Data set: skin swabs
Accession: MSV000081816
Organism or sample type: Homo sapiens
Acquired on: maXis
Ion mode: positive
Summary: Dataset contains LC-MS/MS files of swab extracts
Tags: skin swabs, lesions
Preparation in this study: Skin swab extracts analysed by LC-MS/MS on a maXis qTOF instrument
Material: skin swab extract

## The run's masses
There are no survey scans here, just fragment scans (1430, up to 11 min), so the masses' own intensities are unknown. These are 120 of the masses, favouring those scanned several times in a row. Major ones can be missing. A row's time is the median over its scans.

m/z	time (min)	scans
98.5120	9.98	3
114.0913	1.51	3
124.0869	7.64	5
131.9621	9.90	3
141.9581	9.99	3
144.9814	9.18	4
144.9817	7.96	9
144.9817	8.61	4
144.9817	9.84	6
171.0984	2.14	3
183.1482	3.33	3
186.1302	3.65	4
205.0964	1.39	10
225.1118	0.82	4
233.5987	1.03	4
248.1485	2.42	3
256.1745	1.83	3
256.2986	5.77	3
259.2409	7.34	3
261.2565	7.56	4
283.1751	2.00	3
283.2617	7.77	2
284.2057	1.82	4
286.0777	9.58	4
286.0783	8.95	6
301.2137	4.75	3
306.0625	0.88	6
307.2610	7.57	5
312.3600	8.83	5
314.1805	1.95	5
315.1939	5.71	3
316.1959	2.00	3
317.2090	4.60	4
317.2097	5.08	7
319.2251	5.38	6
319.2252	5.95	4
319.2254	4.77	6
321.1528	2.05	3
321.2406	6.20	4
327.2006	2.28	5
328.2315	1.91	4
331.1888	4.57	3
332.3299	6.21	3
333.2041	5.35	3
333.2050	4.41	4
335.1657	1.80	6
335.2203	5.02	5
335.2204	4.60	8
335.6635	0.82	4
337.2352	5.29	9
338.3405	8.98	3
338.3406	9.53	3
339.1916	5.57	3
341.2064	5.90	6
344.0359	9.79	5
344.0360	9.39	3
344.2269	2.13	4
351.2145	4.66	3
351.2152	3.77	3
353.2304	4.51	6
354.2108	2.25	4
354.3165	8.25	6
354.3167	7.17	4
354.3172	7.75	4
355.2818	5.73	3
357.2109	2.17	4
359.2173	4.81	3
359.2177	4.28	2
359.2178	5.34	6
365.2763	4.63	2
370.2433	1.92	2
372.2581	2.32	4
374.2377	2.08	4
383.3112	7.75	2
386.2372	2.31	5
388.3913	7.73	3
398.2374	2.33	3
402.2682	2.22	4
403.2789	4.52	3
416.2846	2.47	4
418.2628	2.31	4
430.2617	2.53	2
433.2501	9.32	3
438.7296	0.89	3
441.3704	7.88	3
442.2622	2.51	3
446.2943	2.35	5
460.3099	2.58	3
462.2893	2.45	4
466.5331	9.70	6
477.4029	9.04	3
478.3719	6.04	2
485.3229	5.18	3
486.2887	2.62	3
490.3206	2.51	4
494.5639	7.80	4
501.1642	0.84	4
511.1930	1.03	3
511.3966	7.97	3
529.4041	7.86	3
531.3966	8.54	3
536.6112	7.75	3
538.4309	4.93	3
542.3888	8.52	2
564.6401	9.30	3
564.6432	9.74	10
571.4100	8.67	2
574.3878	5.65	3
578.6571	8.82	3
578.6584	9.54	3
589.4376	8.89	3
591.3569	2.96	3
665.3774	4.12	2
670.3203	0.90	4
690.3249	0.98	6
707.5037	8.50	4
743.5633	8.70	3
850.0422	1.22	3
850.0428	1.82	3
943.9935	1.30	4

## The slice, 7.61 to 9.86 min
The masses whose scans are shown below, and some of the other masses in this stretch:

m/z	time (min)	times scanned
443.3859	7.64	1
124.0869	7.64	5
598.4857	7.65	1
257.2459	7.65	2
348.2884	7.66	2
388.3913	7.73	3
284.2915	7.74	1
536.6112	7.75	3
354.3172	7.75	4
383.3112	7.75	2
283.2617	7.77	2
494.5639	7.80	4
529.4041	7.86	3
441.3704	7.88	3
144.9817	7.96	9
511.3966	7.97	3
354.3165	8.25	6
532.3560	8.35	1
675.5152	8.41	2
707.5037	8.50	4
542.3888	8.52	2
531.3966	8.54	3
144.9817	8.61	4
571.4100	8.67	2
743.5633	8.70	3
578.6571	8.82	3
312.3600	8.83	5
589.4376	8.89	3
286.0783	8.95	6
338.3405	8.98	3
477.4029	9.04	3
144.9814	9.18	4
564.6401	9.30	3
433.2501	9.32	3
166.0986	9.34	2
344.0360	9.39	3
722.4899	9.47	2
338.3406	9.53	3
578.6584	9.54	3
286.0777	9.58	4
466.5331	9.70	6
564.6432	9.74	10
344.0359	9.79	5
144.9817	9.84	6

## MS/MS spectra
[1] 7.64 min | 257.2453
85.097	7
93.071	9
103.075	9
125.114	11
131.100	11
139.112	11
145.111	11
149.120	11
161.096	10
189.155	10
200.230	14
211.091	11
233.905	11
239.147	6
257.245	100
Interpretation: The ion is C16H33O2+. This scan alone may not settle the call.

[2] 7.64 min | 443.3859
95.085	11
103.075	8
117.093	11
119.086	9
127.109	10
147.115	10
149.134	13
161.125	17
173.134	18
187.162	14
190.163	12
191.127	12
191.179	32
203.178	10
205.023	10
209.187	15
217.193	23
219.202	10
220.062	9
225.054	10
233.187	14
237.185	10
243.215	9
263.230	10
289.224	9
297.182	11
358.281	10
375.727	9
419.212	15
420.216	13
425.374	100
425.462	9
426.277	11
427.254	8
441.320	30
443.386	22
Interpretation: Precursor loses H2O to 425.374. Fragments: 425.374 C30H49O+, 191.179 C14H23+. Tentative composition C30H51O2+.

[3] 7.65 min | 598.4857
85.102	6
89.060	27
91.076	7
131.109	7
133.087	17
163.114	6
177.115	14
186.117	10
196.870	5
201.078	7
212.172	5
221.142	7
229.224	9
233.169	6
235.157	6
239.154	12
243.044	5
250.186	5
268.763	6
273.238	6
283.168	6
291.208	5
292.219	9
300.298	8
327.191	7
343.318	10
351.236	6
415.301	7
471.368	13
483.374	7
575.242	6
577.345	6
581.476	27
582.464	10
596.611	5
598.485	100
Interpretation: Tentative composition C31H68NO9+. This scan alone may not settle the call.

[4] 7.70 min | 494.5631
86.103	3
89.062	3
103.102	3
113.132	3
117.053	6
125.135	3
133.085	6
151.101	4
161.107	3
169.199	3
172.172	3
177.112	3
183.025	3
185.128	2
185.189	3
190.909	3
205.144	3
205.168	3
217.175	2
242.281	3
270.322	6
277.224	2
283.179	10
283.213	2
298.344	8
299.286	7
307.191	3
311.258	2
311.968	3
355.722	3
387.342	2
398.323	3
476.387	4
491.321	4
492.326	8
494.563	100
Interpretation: Tentative composition C34H72N+. This scan alone may not settle the call.

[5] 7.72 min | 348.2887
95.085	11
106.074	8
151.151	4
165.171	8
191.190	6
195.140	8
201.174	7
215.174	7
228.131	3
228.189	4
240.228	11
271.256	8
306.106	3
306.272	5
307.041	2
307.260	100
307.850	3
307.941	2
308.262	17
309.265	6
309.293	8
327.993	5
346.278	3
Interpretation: Peaks explained: 307.260 C20H35O2+, 195.140 C12H19O2+, 95.085 C7H11+. Tentative composition C22H38NO2+.

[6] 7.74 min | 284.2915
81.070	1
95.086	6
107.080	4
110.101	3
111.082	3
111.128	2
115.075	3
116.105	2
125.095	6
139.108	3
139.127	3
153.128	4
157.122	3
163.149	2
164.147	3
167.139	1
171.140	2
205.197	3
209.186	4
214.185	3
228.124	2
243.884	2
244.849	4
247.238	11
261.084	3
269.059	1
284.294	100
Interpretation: Tentative composition C18H38NO+. This scan alone may not settle the call.

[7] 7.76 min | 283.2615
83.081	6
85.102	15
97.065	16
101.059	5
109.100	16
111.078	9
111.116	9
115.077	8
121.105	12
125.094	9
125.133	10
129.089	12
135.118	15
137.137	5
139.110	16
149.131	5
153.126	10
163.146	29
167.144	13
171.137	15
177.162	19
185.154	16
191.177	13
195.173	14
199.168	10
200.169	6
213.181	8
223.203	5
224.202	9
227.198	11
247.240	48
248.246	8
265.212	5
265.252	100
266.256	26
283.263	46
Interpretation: Fragment formulas: 265.252 C18H33O+, 247.240 C18H31+. The ion is C18H35O2+.

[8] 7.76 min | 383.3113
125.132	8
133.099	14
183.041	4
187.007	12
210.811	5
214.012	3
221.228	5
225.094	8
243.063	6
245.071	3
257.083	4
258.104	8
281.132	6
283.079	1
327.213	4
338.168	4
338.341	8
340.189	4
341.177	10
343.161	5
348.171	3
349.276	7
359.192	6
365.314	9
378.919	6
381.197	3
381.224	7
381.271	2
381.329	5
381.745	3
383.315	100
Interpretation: The ion is C21H44NaO4+. This ion alone may not settle the call.

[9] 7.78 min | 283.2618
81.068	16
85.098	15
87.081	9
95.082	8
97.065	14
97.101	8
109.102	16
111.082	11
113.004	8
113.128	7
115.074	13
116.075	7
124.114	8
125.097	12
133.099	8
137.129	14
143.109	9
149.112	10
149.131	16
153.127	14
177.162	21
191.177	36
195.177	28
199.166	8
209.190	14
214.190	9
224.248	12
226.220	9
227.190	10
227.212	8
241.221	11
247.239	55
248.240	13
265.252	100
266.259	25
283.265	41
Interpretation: Assigned ions: 265.252 C18H33O+, 247.239 C18H31+, 209.190 C14H25O+, 149.131 C11H17+, 109.102 C8H13+, 81.068 C6H9+. The ion is C18H35O2+.
Possible structures for C18H34O2 [M+H]+ (probability):
  5-tetradecyloxolan-2-one, CCCCCCCCCCCCCCC1CCC(=O)O1: 10%
  something else: 90%

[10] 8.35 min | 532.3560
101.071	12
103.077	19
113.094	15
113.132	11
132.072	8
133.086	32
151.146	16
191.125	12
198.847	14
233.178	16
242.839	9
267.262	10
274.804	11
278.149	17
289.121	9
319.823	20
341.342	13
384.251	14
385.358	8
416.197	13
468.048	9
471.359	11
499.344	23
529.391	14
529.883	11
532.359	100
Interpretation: By mass alone: 113.132 C8H17+, 101.071 C4H9N2O+.

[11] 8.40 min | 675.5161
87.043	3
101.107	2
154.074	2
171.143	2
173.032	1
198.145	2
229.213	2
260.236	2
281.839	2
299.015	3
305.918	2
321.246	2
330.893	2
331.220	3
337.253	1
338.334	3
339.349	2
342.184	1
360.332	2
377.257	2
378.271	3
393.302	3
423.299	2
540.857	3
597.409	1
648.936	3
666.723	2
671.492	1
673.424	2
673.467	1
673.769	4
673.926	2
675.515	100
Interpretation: Tentative composition C39H72NaO7+. This ion alone may not settle the call.

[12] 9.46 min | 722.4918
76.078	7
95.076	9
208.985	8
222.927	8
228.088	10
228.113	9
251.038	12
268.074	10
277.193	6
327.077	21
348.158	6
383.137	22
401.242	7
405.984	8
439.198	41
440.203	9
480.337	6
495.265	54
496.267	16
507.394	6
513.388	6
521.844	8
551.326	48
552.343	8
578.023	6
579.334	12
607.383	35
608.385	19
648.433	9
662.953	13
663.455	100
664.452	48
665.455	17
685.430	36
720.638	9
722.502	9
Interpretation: Candidate ion formulas, none certain: C37H73NO10P+ 0.10.

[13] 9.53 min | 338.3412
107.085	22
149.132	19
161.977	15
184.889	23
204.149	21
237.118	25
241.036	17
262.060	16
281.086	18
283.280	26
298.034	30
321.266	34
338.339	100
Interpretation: Tentative composition C22H44NO+. This scan alone may not settle the call. Much of the strong signal is not assigned to this ion.

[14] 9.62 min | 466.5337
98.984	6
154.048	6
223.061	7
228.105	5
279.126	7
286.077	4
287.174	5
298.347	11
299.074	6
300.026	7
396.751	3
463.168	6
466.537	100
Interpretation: Tentative composition C32H68N+.

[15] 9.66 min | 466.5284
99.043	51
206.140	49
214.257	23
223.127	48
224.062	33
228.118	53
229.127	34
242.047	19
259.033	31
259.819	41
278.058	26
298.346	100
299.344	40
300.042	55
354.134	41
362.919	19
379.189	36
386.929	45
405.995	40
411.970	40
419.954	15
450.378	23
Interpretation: Tentative composition C32H68N+. This scan alone may not settle the call.

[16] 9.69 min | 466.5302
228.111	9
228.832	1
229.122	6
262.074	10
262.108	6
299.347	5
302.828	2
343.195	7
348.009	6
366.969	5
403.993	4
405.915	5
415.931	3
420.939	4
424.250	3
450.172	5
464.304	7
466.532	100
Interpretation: Tentative composition C32H68N+. This scan alone may not settle the call.

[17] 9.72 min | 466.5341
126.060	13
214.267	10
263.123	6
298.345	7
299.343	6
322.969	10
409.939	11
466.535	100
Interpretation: Tentative composition C32H68N+. This scan alone may not settle the call.

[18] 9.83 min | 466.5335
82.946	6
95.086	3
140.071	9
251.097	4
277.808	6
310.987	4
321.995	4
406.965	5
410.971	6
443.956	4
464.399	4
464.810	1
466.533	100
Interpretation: Tentative composition C32H68N+. This scan alone may not settle the call.

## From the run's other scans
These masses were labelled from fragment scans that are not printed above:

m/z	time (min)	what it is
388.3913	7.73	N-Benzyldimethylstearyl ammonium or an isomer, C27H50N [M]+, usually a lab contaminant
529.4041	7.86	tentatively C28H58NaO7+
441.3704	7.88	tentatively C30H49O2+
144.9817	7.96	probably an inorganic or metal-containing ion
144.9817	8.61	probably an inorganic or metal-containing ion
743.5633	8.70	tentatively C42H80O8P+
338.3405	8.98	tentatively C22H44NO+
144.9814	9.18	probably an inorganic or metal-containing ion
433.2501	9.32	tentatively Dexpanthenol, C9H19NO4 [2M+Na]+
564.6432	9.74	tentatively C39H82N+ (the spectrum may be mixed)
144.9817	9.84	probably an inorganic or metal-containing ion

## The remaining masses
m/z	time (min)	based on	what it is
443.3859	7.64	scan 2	tentatively C30H51O2+
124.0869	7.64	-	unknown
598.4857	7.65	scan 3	tentatively C31H68NO9+
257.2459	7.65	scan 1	probably C16H33O2+
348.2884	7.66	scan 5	tentatively C22H38NO2+
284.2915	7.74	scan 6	tentatively C18H38NO+
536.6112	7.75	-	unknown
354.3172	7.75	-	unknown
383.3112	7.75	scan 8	probably C21H44NaO4+
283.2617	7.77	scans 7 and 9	C18H35O2+
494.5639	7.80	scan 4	tentatively C34H72N+
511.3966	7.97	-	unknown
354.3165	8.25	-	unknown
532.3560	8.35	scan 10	unknown
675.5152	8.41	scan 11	tentatively C39H72NaO7+
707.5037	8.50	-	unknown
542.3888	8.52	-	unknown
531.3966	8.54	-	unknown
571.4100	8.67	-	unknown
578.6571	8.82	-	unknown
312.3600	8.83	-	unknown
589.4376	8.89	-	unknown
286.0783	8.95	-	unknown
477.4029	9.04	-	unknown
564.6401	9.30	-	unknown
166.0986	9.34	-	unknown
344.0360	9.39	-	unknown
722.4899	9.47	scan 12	unknown
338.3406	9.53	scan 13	tentatively C22H44NO+ (the spectrum may be mixed)
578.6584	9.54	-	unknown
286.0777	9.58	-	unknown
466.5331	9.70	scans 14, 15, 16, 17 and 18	tentatively C32H68N+
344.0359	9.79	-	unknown